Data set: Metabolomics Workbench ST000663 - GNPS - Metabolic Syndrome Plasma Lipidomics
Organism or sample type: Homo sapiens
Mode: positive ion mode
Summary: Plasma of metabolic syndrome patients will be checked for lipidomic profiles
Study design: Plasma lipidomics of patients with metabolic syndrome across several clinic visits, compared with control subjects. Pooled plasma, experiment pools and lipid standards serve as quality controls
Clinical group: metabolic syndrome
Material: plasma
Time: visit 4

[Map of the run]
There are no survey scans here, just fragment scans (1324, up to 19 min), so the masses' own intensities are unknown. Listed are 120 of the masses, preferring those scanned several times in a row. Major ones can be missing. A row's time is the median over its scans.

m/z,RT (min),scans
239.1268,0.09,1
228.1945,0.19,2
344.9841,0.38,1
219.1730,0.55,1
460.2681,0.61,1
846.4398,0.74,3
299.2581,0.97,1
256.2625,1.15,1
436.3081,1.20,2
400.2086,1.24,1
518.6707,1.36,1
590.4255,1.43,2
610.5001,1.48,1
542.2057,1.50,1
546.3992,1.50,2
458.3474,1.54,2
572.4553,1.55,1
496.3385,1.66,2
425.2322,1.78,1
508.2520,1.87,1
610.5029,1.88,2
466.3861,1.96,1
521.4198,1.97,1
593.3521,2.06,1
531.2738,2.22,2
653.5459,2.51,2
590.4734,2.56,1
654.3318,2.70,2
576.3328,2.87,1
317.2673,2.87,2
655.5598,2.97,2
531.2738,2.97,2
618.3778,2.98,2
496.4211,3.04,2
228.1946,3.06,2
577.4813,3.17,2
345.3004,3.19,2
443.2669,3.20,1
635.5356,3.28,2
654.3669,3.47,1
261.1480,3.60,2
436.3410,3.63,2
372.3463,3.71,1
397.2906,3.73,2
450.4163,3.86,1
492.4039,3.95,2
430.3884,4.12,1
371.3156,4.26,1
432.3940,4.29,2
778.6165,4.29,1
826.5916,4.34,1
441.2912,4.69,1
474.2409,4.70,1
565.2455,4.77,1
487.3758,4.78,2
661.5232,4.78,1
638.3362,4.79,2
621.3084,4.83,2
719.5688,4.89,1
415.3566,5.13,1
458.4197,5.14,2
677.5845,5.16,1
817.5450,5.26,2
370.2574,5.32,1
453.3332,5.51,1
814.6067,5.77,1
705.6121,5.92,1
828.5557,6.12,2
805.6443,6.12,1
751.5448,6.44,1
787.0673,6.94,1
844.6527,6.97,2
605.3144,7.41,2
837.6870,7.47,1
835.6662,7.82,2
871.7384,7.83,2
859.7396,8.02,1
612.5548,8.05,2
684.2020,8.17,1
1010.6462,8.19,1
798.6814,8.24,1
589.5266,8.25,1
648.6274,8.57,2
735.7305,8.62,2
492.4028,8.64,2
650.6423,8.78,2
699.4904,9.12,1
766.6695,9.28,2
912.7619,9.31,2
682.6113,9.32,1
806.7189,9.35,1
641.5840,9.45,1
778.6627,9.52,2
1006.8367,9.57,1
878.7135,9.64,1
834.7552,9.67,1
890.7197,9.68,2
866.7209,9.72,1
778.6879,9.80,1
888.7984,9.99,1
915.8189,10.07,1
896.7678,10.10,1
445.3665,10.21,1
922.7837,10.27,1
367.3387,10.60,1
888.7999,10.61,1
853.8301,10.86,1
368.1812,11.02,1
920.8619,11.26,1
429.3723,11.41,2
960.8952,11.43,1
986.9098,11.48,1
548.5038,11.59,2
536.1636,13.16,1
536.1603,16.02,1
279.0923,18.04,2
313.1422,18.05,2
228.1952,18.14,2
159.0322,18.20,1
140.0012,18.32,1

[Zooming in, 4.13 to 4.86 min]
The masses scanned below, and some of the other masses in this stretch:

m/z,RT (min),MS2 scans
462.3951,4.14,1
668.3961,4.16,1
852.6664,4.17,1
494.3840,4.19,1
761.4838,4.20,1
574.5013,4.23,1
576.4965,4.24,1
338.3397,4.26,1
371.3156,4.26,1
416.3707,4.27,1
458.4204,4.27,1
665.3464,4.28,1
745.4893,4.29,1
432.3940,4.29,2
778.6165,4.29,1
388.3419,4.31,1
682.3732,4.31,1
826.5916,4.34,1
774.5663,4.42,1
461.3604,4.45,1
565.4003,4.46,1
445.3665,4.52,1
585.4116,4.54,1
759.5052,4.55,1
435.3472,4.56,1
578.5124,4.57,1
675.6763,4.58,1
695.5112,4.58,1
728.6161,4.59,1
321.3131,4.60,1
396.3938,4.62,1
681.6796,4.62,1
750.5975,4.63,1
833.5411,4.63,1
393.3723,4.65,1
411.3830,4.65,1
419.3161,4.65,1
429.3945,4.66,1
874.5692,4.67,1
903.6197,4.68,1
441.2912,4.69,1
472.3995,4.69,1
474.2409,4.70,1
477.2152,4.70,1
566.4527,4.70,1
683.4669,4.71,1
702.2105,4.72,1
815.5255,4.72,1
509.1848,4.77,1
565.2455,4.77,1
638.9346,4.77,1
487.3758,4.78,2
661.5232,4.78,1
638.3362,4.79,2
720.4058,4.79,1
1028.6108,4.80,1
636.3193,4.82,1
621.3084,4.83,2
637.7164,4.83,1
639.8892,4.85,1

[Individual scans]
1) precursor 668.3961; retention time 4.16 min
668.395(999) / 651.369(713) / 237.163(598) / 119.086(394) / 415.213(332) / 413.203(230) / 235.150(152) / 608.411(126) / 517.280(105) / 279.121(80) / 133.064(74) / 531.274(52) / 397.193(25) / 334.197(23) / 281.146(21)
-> Neutral losses: NH3 to 651.369. Low-mass fragments fit 119.086 C9H11+. No formula scored well. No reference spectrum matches.

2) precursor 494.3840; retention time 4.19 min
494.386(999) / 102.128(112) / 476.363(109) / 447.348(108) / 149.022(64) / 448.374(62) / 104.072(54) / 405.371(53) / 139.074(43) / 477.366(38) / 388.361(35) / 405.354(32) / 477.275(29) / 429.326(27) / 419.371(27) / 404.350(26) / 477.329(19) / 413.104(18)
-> Best ion formula, uncertain: C29H52NO5+. A better scan would help confirm this.

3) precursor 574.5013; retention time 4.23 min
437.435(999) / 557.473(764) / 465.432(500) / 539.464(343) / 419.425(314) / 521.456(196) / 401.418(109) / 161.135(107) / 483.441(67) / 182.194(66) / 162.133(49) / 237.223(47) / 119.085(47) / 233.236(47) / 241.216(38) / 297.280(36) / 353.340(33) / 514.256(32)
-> Neutral losses: H2O + NH3 to 539.464. Assigned product ions: 465.432 C30H57O3+, 437.435 C29H57O2+. C33H68NO6+; most likely C33H64O6 as [M+NH4]+. No structure assigned. Confidence 0.83. Class: Fatty Acyls.

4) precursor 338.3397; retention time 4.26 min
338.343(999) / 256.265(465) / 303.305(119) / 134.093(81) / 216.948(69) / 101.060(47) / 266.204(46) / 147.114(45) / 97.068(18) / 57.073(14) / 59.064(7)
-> Neutral losses: H2O + NH3 to 303.305. Composition C22H44NO+; not identified further. A better scan would help confirm this. Confidence 0.95.
Candidates for C22H43NO [M+H]+, with the chance of each: 0.09 N-cyclohexylhexadecanamide, CCCCCCCCCCCCCCCC(=O)NC1CCCCC1 | 0.91 other

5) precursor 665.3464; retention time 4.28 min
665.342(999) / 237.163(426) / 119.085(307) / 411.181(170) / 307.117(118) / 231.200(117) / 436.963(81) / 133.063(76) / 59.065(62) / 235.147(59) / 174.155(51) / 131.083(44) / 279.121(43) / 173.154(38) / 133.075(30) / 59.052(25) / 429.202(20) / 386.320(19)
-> Low-mass fragments fit 173.154 C10H21O2+, 119.085 C9H11+. No formula scored well. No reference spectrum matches.

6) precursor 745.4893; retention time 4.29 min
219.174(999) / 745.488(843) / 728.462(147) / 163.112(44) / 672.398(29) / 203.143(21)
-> Neutral losses: NH3 to 728.462. Peaks explained: 728.462 C44H62N3O6+, 219.174 C15H23O+. [M+NH4]+ of C44H61N3O6; best candidate, uncertain: CC(C)(C)c1cc(Cn2c(=O)n(Cc3cc(C(C)(C)C)c(O)c(C(C)(C)C)c3)c(=O)n(Cc3cc(C(C)(C)C)c(O)c(C(C)(C)C)c3)c2=O)ccc1O. Confidence 0.67. Class: Benzene and substituted derivatives.
Candidates for C44H61N3O6 [M+NH4]+, with the chance of each: 0.67 CC(C)(C)c1cc(Cn2c(=O)n(Cc3cc(C(C)(C)C)c(O)c(C(C)(C)C)c3)c(=O)n(Cc3cc(C(C)(C)C)c(O)c(C(C)(C)C)c3)c2=O)ccc1O | 0.33 other

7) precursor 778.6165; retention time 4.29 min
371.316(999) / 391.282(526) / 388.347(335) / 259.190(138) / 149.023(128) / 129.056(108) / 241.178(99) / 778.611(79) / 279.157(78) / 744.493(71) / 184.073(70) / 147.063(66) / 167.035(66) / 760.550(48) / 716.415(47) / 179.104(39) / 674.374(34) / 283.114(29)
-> C46H84NO8+; most likely C46H80O8 as [M+NH4]+. No structure assigned. Another ion of the same compound would help confirm this. Confidence 0.71.

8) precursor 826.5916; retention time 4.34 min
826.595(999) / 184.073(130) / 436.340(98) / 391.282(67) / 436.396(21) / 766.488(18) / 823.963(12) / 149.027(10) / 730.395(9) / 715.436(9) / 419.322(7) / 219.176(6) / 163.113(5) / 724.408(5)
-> Assigned ions: 436.396 C31H50N+, 219.176 C15H23O+, 184.073 C5H15NO4P+, 163.113 C11H15O+. Tentatively the lipid PC 38:4;O (C46H84NO9P, [M+H]+).

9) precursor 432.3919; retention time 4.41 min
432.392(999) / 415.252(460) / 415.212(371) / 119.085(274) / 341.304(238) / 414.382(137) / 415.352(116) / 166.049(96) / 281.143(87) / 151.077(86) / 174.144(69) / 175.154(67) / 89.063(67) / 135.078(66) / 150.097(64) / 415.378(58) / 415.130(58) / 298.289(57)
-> Neutral losses: H2O to 414.382. Low-mass fragments fit 119.085 C9H11+. No formula scored well. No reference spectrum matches.

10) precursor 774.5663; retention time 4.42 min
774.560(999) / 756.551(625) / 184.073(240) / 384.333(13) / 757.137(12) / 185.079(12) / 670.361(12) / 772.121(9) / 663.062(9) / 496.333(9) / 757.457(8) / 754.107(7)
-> Assigned product ions: 756.551 C42H79NO8P+, 184.073 C5H15NO4P+. Likely the lipid PC 34:2;O (C42H80NO9P, [M+H]+). Confidence 0.75.

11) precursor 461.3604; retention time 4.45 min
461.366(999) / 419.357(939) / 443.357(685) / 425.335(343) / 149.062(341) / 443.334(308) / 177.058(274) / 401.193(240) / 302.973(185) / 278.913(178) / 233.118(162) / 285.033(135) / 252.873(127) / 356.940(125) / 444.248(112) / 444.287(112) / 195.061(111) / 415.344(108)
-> Best ion formula, uncertain: C29H49O4+. A better scan would help confirm this.

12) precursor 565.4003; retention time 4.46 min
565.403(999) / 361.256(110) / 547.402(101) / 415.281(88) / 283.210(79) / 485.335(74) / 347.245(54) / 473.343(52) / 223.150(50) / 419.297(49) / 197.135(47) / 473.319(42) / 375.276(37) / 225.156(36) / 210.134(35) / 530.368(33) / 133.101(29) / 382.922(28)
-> Low-mass fragments fit 133.101 C10H13+. No formula scored well. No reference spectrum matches.

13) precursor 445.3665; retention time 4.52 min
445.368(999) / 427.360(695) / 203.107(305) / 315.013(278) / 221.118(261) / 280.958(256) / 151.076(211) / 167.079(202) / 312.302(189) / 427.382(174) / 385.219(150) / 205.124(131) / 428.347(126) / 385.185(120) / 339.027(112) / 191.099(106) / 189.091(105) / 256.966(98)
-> Fragments: 427.360 C29H47O2+, 221.118 C13H17O3+, 203.107 C13H15O2+, 189.091 C12H13O2+, 151.076 C9H11O2+. Best ion formula, uncertain: C29H49O3+.

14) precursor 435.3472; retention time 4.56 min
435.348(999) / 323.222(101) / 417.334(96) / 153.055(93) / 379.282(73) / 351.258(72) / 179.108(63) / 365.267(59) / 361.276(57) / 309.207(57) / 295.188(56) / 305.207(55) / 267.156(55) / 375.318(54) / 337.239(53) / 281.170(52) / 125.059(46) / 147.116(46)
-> Fragment formulas: 365.267 C22H37O4+, 323.222 C19H31O4+, 153.055 C8H9O3+. Best ion formula, uncertain: C27H47O4+.

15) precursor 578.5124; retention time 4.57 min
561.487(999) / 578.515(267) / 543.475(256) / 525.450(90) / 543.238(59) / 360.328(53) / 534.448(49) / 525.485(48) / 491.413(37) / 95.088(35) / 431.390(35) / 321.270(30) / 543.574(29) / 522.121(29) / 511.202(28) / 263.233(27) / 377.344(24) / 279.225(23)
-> Neutral losses: NH3 to 561.487, H2O + NH3 to 543.475. Fragments: 561.487 C36H65O4+, 543.475 C36H63O3+, 360.328 C24H42NO+. C36H68NO4+; most likely C36H64O4 as [M+NH4]+. No structure assigned. Confidence 0.82. Class: Fatty Acyls.

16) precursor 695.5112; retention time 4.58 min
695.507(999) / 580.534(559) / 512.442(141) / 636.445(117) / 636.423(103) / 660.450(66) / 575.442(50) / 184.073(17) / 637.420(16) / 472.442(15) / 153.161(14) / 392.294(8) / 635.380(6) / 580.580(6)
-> Composition C37H73N2NaO6P+; not identified further.

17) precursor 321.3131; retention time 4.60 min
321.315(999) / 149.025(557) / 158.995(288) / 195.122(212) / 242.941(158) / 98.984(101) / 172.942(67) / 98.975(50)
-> Best ion formula, uncertain: C22H41O+. A better scan would help confirm this.

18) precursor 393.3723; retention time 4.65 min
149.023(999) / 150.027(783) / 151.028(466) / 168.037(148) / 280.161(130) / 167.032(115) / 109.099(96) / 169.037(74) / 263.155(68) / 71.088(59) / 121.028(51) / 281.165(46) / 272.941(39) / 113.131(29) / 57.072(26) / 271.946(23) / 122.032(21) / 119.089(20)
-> Best ion formula, uncertain: C26H49O2+. Another ion of the same compound would help confirm this. Some main peaks are unassigned, so the spectrum may be mixed.

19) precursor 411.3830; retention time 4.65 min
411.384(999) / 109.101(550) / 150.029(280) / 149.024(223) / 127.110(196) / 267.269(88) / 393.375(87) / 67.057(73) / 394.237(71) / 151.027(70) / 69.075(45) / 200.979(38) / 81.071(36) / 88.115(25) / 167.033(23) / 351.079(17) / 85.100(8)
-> Neutral losses: H2O to 393.375. Assigned product ions: 267.269 C18H35O+, 109.101 C8H13+. Composition C26H51O3+; not identified further.

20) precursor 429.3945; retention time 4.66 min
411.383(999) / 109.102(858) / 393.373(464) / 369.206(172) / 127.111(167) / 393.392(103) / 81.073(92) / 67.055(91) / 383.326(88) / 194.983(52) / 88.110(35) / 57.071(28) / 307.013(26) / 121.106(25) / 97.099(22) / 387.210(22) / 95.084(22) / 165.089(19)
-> Neutral losses: H2O to 411.383, 2 H2O to 393.373. Best ion formula, uncertain: C26H53O4+. Another ion of the same compound would help confirm this. Confidence 0.76.

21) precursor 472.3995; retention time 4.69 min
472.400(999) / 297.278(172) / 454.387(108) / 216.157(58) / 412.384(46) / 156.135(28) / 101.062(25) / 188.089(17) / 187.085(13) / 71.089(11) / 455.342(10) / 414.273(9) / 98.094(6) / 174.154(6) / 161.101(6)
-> Fragment formulas: 454.387 C27H52NO4+, 297.278 C19H37O2+. Best ion formula, uncertain: C27H54NO5+. Confidence 0.70.
Candidates for C27H53NO5 [M+H]+, with the chance of each: 0.12 CCCCCCCCCCCCCCCC(=O)OC(C)CN(CC(C)O)CC(C)OC(C)=O (in silico) | 0.88 other

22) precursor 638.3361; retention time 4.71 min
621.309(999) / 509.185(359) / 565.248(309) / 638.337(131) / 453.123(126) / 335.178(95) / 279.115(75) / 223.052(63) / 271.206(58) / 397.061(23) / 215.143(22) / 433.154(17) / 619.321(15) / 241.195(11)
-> Neutral losses: NH3 to 621.309. Assigned product ions: 621.309 C33H51O7P2+, 509.185 C25H35O7P2+. Best ion formula, uncertain: C33H54NO7P2+. Confidence 0.59.
Candidates for C33H50O7P2 [M+NH4]+, with the chance of each: 0.39 CC(C)(C)c1ccc(OP2OCC3(CO2)COP(=O)(Oc2ccc(C(C)(C)C)cc2C(C)(C)C)OC3)c(C(C)(C)C)c1 | 0.61 other

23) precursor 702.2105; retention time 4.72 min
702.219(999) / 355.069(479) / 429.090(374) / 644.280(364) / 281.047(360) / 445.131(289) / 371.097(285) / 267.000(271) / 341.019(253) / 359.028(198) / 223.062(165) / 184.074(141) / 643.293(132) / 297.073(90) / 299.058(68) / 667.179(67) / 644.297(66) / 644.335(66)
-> Reads as siloxane background ion. A better scan would help confirm this. Confidence 0.93.

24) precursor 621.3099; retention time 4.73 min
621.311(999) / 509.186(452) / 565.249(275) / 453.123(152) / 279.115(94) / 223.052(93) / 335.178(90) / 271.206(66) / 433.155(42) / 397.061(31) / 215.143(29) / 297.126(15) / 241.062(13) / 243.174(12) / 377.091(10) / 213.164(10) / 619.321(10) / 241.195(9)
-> Peaks explained: 565.249 C29H43O7P2+, 509.186 C25H35O7P2+, 453.123 C21H27O7P2+. C33H51O7P2+; most likely C33H50O7P2 as [M+H]+. No structure assigned. Confidence 0.95. Class: Benzene and substituted derivatives.

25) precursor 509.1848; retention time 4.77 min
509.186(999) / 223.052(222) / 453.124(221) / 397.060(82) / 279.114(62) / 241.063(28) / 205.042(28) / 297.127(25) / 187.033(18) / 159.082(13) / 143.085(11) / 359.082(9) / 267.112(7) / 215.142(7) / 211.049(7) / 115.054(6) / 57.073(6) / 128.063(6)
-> Reads as metal adduct ion. Confidence 0.66.

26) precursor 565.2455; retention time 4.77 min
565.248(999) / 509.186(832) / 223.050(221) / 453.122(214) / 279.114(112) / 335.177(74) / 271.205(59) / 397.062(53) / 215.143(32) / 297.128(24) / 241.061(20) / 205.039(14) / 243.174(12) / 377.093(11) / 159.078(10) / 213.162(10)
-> Neutral losses: C4H8 to 509.186. Assigned product ions: 509.186 C25H35O7P2+, 453.122 C21H27O7P2+, 397.062 C17H19O7P2+, 335.177 C19H28O3P+, 271.205 C19H27O+, 223.050 C4H17O6P2+. Best ion formula, uncertain: C29H43O7P2+. Confidence 0.58.

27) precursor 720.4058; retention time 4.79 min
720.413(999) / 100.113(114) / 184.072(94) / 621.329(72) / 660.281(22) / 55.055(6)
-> Low-mass fragments fit 100.113 C6H14N+. Tentative formulas, best first: C35H63NO12P+ 0.12. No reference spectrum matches.

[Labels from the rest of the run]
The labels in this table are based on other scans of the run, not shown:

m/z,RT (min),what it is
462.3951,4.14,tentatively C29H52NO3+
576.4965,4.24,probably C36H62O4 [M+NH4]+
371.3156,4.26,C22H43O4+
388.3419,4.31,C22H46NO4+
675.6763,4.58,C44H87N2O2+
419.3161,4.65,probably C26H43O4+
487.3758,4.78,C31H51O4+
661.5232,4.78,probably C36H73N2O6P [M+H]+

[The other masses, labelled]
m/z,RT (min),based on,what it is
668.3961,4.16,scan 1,unlabelled
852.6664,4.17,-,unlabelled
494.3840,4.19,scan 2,tentatively C29H52NO5+
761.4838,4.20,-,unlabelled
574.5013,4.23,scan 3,probably C33H64O6 [M+NH4]+
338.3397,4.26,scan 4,probably C22H44NO+
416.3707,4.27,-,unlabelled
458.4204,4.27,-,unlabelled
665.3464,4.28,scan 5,unlabelled
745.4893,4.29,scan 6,"tentatively CC(C)(C)c1cc(Cn2c(=O)n(Cc3cc(C(C)(C)C)c(O)c(C(C)(C)C)c3)c(=O)n(Cc3cc(C(C)(C)C)c(O)c(C(C)(C)C)c3)c2=O)ccc1O, C44H61N3O6 [M+NH4]+, usually a lab contaminant"
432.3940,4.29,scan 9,unlabelled
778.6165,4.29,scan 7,probably C46H80O8 [M+NH4]+
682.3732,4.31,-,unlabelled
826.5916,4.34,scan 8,"tentatively PC 38:4;O, C46H84NO9P [M+H]+"
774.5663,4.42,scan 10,"likely PC 34:2;O, C42H80NO9P [M+H]+"
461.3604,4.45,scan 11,tentatively C29H49O4+
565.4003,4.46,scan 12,unlabelled
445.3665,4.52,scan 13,tentatively C29H49O3+
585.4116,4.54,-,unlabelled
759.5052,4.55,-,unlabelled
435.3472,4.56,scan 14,tentatively C27H47O4+
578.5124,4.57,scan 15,probably C36H64O4 [M+NH4]+
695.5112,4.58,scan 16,probably C37H73N2NaO6P+
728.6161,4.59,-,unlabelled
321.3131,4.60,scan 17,tentatively C22H41O+
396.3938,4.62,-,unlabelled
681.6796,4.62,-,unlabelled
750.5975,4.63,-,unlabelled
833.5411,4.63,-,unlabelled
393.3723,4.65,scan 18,tentatively C26H49O2+ (the spectrum may be mixed)
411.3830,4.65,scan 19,probably C26H51O3+
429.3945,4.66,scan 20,tentatively C26H53O4+
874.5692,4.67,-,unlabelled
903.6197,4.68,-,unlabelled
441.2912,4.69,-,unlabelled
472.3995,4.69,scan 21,tentatively C27H54NO5+
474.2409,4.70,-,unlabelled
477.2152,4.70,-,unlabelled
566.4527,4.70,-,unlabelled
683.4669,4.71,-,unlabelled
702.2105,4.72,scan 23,probably a siloxane background ion
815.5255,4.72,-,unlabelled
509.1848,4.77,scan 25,probably a metal adduct ion
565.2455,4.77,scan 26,tentatively C29H43O7P2+
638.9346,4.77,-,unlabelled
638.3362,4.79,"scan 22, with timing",probably [M+NH4]+ of the molecule that gives 621.3084 (C33H50O7P2)
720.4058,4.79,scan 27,unlabelled
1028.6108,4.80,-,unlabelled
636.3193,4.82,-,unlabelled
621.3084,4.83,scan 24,probably C33H50O7P2 [M+H]+
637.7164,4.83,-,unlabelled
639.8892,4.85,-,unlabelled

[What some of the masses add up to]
- At 4.83 min, 2 masses probably come from one molecule, C33H50O7P2: 621.3084 [M+H]+ and 638.3362 [M+NH4]+.